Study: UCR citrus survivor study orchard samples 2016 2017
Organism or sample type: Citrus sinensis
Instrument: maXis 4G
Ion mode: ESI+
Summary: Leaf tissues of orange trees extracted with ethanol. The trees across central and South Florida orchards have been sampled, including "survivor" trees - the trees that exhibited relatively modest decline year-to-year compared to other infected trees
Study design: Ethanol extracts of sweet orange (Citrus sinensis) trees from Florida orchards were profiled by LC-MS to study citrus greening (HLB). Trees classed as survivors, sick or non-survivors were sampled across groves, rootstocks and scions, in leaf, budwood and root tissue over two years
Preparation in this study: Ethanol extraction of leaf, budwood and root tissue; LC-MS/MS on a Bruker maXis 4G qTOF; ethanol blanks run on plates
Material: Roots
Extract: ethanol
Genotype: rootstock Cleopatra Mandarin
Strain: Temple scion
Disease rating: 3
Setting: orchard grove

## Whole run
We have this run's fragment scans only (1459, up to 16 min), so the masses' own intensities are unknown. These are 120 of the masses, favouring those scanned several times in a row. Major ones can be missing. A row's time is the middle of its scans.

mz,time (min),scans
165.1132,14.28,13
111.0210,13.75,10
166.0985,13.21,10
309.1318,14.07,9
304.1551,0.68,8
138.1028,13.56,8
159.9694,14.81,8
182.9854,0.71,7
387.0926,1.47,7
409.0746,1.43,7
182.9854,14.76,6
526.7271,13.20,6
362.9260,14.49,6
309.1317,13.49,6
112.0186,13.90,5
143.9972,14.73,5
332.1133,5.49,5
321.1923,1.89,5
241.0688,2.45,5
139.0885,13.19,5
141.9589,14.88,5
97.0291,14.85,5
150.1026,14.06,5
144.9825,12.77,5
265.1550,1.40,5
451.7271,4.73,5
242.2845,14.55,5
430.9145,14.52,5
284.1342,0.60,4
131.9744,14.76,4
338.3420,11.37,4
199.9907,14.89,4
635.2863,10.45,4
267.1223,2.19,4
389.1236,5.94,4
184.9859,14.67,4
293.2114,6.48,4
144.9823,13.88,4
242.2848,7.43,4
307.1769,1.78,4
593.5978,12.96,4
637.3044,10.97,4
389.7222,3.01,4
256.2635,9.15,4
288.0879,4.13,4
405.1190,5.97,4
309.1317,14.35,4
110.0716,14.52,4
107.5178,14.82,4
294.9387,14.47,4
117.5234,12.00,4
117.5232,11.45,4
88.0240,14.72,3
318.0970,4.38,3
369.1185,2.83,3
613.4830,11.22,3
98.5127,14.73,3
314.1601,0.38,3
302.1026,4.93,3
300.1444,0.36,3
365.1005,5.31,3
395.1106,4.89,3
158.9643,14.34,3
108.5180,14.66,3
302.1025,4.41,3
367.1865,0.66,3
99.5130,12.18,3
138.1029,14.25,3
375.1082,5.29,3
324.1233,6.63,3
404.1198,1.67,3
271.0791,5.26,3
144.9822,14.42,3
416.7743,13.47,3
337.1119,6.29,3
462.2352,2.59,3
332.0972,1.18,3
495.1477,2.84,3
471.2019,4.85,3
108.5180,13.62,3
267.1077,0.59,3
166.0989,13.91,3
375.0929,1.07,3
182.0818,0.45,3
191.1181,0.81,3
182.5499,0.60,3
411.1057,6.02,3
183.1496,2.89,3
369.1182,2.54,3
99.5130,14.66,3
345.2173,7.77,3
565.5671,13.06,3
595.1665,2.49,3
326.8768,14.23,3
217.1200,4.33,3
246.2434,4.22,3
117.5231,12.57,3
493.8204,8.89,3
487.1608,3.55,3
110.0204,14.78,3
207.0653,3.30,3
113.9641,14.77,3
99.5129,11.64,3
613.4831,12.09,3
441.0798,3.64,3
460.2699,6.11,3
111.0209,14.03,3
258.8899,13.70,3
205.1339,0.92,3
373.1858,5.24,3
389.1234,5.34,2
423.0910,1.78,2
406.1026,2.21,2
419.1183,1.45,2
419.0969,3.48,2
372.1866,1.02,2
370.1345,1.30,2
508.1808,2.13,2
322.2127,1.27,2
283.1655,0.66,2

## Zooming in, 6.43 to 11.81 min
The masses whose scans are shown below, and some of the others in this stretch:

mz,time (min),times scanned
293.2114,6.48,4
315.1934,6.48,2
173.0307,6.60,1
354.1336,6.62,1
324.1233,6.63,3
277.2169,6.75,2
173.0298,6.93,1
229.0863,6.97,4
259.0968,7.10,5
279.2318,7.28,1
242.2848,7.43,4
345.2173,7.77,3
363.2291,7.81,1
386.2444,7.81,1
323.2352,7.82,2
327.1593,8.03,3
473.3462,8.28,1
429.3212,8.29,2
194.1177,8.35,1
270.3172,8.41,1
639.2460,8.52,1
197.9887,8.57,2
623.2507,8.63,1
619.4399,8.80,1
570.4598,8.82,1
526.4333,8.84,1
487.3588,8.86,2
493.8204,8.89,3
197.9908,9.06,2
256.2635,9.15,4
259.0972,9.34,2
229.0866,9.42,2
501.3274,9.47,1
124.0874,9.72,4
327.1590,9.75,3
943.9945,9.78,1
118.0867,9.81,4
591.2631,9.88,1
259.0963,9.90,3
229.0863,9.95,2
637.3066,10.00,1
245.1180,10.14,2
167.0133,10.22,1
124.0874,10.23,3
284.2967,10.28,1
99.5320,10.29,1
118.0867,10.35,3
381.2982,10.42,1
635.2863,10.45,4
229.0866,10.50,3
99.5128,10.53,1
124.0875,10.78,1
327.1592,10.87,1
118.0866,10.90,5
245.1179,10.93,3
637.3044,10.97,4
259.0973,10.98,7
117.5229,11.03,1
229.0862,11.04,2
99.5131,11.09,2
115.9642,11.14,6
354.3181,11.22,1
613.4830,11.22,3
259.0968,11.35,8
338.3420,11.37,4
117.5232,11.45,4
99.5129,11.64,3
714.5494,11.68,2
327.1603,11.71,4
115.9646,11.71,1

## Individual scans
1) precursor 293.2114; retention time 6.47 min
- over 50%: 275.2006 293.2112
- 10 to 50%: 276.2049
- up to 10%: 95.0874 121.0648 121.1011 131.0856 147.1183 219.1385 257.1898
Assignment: Ion C18H29O3+, likely [M+H]+ of C18H28O3; structure open. (p = 0.84).
Ranked candidates for C18H28O3 [M+H]+: FA 18:4+1O, CCC=CCC1C(=O)C=CC1CCCCCCCC(=O)O 0.20; 10-OPDA, CCC=CCC1C=CC(=O)C1CCCCCCCC(=O)O 0.03; none of these 0.77
Peak formulas, by exact mass: 121.0648 = C8H9O+; 121.1011 = C9H13+; 131.0856 = C10H11+; 147.1183 = C11H15+; 219.1385 = C14H19O2+ (loss of C4H10O); 257.1898 = C18H25O+ (loss of 2 H2O); 275.2006 = C18H27O2+ (loss of H2O); 293.2112 = C18H29O3+ (precursor)

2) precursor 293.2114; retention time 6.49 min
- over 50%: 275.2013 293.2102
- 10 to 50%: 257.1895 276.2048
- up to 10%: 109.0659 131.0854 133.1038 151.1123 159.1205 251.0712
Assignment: Ion C18H29O3+, likely [M+H]+ of C18H28O3; structure open. (p = 0.80).
Ranked candidates for C18H28O3 [M+H]+: 10-OPDA, CCC=CCC1C=CC(=O)C1CCCCCCCC(=O)O 0.10; 8-[3-oxo-2-[(E)-pent-2-enyl]cyclopenten-1-yl]octanoic acid, CCC=CCC1=C(CCCCCCCC(=O)O)CCC1=O 0.10; none of these 0.80
Peak formulas, by exact mass: 109.0659 = C7H9O+; 131.0854 = C10H11+; 151.1123 = C10H15O+; 257.1895 = C18H25O+ (loss of 2 H2O); 275.2013 = C18H27O2+ (loss of H2O); 293.2102 = C18H29O3+ (precursor)

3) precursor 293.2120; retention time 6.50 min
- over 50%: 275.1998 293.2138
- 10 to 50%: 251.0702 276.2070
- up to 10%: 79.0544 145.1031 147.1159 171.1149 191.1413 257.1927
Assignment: Ion C18H29O3+, likely [M+H]+ of C18H28O3; structure open. (p = 0.83).
Peak formulas, by exact mass: 79.0544 = C6H7+; 147.1159 = C11H15+; 257.1927 = C18H25O+ (loss of 2 H2O); 275.1998 = C18H27O2+ (loss of H2O); 293.2138 = C18H29O3+ (precursor)

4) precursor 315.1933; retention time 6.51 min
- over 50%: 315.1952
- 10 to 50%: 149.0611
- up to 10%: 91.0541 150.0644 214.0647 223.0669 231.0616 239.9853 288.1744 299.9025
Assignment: Elutes with scan 1, and the two masses fit one molecule, C18H28O3, as [M+H]+ there and [M+Na]+ here. From this scan alone: Best ion formula, uncertain: C20H27O3+. This scan alone may not settle the call. (p = 0.77).
Ranked candidates for C20H26O3 [M+H]+: Estradiol acetate, CC(=O)Oc1ccc2c(c1)CCC1C2CCC2(C)C(O)CCC12 0.15; none of these 0.85
Peak formulas, by exact mass: 91.0541 = C7H7+; 149.0611 = C9H9O2+; 315.1952 = C20H27O3+ (precursor)

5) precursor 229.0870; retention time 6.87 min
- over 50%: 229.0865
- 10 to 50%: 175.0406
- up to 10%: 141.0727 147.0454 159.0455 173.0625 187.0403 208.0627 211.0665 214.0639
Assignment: Composition C14H13O3+; not identified further. (p = 0.93).
Peak formulas, by exact mass: 147.0454 = C9H7O2+ (loss of C5H6O); 159.0455 = C10H7O2+ (loss of C4H6O); 175.0406 = C10H7O3+ (loss of C4H6); 187.0403 = C11H7O3+ (loss of C3H6); 229.0865 = C14H13O3+ (precursor)

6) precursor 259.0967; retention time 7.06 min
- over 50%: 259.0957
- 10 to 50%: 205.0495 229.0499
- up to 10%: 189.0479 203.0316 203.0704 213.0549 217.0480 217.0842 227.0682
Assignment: Composition C15H15O4+; not identified further. (p = 0.99).
Ranked candidates for C15H14O4 [M+H]+: 5-Methoxyseselin, COc1cc2c(c3oc(=O)ccc13)C=CC(C)(C)O2 0.07; Xanthoxyletin, COc1c2c(cc3oc(=O)ccc13)OC(C)(C)C=C2 0.05; Alloxanthoxyletin, COc1cc2oc(=O)ccc2c2c1C=CC(C)(C)O2 0.05; none of these 0.83
Peak formulas, by exact mass: 203.0704 = C12H11O3+ (loss of C3H4O); 205.0495 = C11H9O4+ (loss of C4H6); 213.0549 = C13H9O3+ (loss of C2H6O); 217.0480 = C12H9O4+ (loss of C3H6); 229.0499 = C13H9O4+ (loss of C2H6); 259.0957 = C15H15O4+ (precursor)

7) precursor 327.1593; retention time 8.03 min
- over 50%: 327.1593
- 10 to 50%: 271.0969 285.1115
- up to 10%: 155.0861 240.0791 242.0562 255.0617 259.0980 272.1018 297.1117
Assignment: Composition C20H23O4+; not identified further. (p = 0.91).
Ranked candidates for C20H22O4 [M+H]+: Dentatin, C=CC(C)(C)c1c2c(c(OC)c3ccc(=O)oc13)C=CC(C)(C)O2 0.24; COc1cc(C=Cc2cc(O)c(CC=C(C)C)c(O)c2)ccc1O 0.05; none of these 0.71
Peak formulas, by exact mass: 155.0861 = C12H11+; 259.0980 = C15H15O4+ (loss of C5H8); 271.0969 = C16H15O4+ (loss of C4H8); 285.1115 = C17H17O4+ (loss of C3H6); 297.1117 = C18H17O4+ (loss of C2H6); 327.1593 = C20H23O4+ (precursor)

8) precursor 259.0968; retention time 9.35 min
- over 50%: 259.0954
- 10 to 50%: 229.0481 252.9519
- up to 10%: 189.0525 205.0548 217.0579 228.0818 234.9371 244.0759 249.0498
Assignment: Best ion formula, uncertain: C15H15O4+.

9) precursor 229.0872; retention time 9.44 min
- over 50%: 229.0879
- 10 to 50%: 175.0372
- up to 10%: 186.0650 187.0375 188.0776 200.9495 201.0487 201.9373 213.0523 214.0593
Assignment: Composition C14H13O3+; not identified further. This scan alone may not settle the call.

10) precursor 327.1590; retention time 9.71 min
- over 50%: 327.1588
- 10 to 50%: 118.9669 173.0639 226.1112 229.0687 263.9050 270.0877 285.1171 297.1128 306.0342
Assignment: Best ion formula, uncertain: C20H23O4+.

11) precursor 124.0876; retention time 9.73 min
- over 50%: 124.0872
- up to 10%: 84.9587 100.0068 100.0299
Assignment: Best ion formula, uncertain: C6H10N3+. This scan alone may not settle the call.

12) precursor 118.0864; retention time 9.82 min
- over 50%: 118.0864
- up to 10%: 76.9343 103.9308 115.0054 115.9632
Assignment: Composition C5H12NO2+; not identified further.

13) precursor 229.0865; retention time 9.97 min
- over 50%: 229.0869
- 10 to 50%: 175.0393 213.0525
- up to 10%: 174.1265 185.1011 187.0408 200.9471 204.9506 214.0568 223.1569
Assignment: Best ion formula, uncertain: C14H13O3+.

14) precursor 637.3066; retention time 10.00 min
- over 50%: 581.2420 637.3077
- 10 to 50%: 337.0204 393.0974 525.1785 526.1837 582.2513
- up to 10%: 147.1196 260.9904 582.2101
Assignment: Best ion formula, uncertain: C23H46N6NaO13+. This scan alone may not settle the call. (p = 0.68).
Ranked candidates for C23H46N6O13 [M+Na]+: Neomycin, NCC1OC(OC2C(CO)OC(OC3C(O)C(N)CC(N)C3OC3OC(CN)C(O)C(O)C3N)C2O)C(N)C(O)C1O 0.16; none of these 0.84
Peak formulas, by exact mass: 393.0974 = C9H18N6NaO10+; 525.1785 = C15H30N6NaO13+; 581.2420 = C19H38N6NaO13+ (loss of C4H8); 637.3077 = C23H46N6NaO13+ (precursor)

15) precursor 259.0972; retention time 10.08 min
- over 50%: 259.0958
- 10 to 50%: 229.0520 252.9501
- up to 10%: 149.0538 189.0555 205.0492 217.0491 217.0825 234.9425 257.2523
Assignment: Best ion formula, uncertain: C15H15O4+.

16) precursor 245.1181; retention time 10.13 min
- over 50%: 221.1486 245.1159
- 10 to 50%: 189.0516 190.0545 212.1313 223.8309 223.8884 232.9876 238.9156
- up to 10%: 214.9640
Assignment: Best ion formula, uncertain: C15H17O3+. This scan alone may not settle the call. Much of the strong signal is not assigned to this ion.

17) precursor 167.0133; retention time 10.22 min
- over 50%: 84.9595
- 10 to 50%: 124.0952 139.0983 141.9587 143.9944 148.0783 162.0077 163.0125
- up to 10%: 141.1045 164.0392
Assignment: Reads as inorganic or metal-containing ion. This scan alone may not settle the call. (p = 0.52)

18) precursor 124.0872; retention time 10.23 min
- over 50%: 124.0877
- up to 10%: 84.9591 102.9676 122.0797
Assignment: Best ion formula, uncertain: C6H10N3+. This scan alone may not settle the call.

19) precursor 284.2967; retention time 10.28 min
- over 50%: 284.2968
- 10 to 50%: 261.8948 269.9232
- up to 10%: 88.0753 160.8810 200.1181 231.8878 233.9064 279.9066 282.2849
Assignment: Best ion formula, uncertain: C18H38NO+. This scan alone may not settle the call.

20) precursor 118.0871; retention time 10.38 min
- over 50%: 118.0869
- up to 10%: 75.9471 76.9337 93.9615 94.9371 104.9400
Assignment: Best ion formula, uncertain: C5H12NO2+. This scan alone may not settle the call.

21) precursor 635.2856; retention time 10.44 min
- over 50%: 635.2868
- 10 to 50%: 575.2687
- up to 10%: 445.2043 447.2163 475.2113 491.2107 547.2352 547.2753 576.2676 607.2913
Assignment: Ion C37H39N4O6+, likely [M+H]+ of C37H38N4O6; structure open. (p = 0.87). Class: Tetrapyrroles and derivatives. This scan alone may not settle the call.
Peak formulas, by exact mass: 547.2352 = C33H31N4O4+ (loss of C4H8O2); 547.2753 = C34H35N4O3+ (loss of C3H4O3); 575.2687 = C35H35N4O4+ (loss of C2H4O2); 607.2913 = C36H39N4O5+ (loss of CO); 635.2868 = C37H39N4O6+ (precursor)

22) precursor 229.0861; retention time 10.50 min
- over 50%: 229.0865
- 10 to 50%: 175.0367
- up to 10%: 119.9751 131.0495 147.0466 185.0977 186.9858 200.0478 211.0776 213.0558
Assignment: Best ion formula, uncertain: C14H13O3+.

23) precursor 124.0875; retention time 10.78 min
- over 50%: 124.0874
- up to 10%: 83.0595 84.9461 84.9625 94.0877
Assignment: Best ion formula, uncertain: C6H10N3+. This scan alone may not settle the call.

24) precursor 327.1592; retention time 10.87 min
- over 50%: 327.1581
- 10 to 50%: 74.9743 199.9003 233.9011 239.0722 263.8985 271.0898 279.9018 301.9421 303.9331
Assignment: Best ion formula, uncertain: C20H23O4+. Much of the strong signal is not assigned to this ion.

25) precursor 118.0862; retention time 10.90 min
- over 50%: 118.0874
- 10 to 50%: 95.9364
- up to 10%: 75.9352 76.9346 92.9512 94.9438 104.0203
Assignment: Composition C5H12NO2+; not identified further.

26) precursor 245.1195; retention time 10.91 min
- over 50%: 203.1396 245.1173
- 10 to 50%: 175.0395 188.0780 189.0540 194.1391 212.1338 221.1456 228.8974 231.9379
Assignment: Composition C15H17O3+; not identified further. This scan alone may not settle the call. Much of the strong signal is not assigned to this ion.

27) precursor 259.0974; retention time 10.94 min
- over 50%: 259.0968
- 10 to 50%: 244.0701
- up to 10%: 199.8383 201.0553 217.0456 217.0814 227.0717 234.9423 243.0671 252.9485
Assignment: Composition C15H15O4+; not identified further. This scan alone may not settle the call.

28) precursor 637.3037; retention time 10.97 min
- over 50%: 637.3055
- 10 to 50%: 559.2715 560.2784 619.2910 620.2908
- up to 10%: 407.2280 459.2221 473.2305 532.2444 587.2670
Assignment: Best ion formula, uncertain: C37H41N4O6+. This scan alone may not settle the call. (p = 0.82).
Peak formulas, by exact mass: 407.2280 = C20H31N4O5+; 532.2444 = C30H34N3O6+; 559.2715 = C35H35N4O3+ (loss of C2H6O3); 587.2670 = C36H35N4O4+; 619.2910 = C37H39N4O5+ (loss of H2O); 637.3055 = C37H41N4O6+ (precursor)

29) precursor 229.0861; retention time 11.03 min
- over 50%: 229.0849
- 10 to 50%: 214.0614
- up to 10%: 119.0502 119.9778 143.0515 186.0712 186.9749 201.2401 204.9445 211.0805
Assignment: Composition C14H13O3+; not identified further.

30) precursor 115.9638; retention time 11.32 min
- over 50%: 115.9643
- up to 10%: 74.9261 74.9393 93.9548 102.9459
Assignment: Reads as inorganic or metal-containing ion. This scan alone may not settle the call. (p = 0.75)

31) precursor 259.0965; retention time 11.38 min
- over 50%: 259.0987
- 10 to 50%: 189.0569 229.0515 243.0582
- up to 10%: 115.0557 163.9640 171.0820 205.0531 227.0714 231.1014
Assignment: Composition C15H15O4+; not identified further.

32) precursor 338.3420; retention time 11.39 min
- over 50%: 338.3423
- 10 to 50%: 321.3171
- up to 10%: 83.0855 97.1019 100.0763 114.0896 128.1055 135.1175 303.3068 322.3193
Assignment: Ion C22H44NO+, likely [M+H]+ of C22H43NO; structure open. (p = 0.97). Class: Fatty Acyls.
Peak formulas, by exact mass: 83.0855 = C6H11+; 97.1019 = C7H13+; 100.0763 = C5H10NO+; 135.1175 = C10H15+; 303.3068 = C22H39+ (loss of H2O + NH3); 321.3171 = C22H41O+ (loss of NH3); 338.3423 = C22H44NO+ (precursor)

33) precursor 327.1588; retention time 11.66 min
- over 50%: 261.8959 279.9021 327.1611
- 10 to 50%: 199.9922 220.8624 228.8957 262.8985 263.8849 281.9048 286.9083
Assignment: Best ion formula, uncertain: C20H23O4+. This scan alone may not settle the call. Much of the strong signal is not assigned to this ion.

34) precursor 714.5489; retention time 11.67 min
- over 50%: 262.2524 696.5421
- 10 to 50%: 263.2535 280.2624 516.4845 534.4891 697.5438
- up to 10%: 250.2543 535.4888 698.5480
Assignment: A weak lead: HexCer 34:2;O3, C40H75NO9, [M+H]+. (p = 0.50).
Peak formulas, by exact mass: 250.2543 = C17H32N+; 262.2524 = C18H32N+; 280.2624 = C18H34NO+; 534.4891 = C34H64NO3+; 535.4888 = C38H63O+; 696.5421 = C40H74NO8+ (loss of H2O)

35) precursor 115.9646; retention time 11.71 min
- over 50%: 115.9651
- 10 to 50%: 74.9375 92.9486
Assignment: Likely nickel adduct ion: NiC2H4NO+. (p = 0.61)

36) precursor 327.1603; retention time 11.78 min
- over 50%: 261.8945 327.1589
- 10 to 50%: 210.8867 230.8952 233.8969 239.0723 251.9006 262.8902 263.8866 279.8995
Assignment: Best ion formula, uncertain: C20H23O4+. This scan alone may not settle the call. Much of the strong signal is not assigned to this ion.

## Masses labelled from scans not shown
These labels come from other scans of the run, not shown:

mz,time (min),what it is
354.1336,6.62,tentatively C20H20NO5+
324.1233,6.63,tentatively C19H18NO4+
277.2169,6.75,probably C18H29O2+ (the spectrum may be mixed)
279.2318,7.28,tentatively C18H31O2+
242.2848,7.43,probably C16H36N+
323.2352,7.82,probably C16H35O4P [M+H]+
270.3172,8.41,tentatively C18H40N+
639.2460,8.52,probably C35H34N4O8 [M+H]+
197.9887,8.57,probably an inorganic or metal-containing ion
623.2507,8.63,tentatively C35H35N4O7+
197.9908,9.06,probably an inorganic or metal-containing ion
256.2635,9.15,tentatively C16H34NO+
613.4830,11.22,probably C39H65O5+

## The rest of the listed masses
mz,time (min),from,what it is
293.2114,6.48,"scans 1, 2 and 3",probably C18H28O3 [M+H]+
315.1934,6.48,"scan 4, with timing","tentatively C20H27O3+, though it may just be [M+Na]+ of the molecule that gives 293.2114 (C18H28O3)"
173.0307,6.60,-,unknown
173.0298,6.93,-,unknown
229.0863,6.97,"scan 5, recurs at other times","C14H13O3+ (perhaps background, or a peak's tail)"
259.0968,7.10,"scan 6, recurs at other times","C15H15O4+ (perhaps background, or a peak's tail)"
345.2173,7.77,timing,probably [M+Na]+ of the molecule that gives 323.2352 (C16H35O4P)
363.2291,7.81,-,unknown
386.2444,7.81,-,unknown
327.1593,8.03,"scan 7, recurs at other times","C20H23O4+ (perhaps background, or a peak's tail)"
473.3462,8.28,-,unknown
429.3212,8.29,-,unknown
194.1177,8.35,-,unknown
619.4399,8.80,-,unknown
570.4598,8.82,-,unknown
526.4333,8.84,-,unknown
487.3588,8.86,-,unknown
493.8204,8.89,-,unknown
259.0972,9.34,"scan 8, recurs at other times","tentatively C15H15O4+ (perhaps background, or a peak's tail)"
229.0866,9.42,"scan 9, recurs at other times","probably C14H13O3+ (perhaps background, or a peak's tail)"
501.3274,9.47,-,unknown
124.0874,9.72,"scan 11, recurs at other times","tentatively C6H10N3+ (perhaps background, or a peak's tail)"
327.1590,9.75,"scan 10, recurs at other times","tentatively C20H23O4+ (perhaps background, or a peak's tail)"
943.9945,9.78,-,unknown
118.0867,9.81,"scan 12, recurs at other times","probably C5H12NO2+ (perhaps background, or a peak's tail)"
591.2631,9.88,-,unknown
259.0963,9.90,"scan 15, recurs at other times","tentatively C15H15O4+ (perhaps background, or a peak's tail)"
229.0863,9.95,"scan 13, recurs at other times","tentatively C14H13O3+ (perhaps background, or a peak's tail)"
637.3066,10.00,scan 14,tentatively C23H46N6NaO13+
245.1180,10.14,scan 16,tentatively C15H17O3+ (the spectrum may be mixed)
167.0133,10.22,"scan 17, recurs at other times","probably an inorganic or metal-containing ion (perhaps background, or a peak's tail)"
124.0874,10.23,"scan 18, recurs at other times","tentatively C6H10N3+ (perhaps background, or a peak's tail)"
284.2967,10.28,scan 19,tentatively C18H38NO+
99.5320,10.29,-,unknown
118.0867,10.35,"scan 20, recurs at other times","tentatively C5H12NO2+ (perhaps background, or a peak's tail)"
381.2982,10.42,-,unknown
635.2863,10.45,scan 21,probably C37H38N4O6 [M+H]+
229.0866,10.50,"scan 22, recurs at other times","tentatively C14H13O3+ (perhaps background, or a peak's tail)"
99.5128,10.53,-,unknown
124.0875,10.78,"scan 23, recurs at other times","tentatively C6H10N3+ (perhaps background, or a peak's tail)"
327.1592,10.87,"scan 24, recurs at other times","tentatively C20H23O4+ (the spectrum may be mixed) (perhaps background, or a peak's tail)"
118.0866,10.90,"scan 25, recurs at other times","probably C5H12NO2+ (perhaps background, or a peak's tail)"
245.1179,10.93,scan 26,probably C15H17O3+ (the spectrum may be mixed)
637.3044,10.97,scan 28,tentatively C37H41N4O6+
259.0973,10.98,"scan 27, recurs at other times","probably C15H15O4+ (perhaps background, or a peak's tail)"
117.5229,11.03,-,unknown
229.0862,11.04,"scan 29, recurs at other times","probably C14H13O3+ (perhaps background, or a peak's tail)"
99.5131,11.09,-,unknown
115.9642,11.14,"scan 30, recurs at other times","probably an inorganic or metal-containing ion (perhaps background, or a peak's tail)"
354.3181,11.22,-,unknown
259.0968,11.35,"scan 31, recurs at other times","probably C15H15O4+ (perhaps background, or a peak's tail)"
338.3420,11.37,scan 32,probably C22H43NO [M+H]+
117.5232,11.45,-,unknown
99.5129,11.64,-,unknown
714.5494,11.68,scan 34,"tentatively HexCer 34:2;O3, C40H75NO9 [M+H]+"
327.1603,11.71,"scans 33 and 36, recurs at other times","tentatively C20H23O4+ (the spectrum may be mixed) (perhaps background, or a peak's tail)"
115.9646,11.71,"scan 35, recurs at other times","probably a nickel adduct ion (perhaps background, or a peak's tail)"

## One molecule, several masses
- At 7.82 min, 2 masses probably come from one molecule, C16H35O4P: 323.2352 [M+H]+ and 345.2173 [M+Na]+.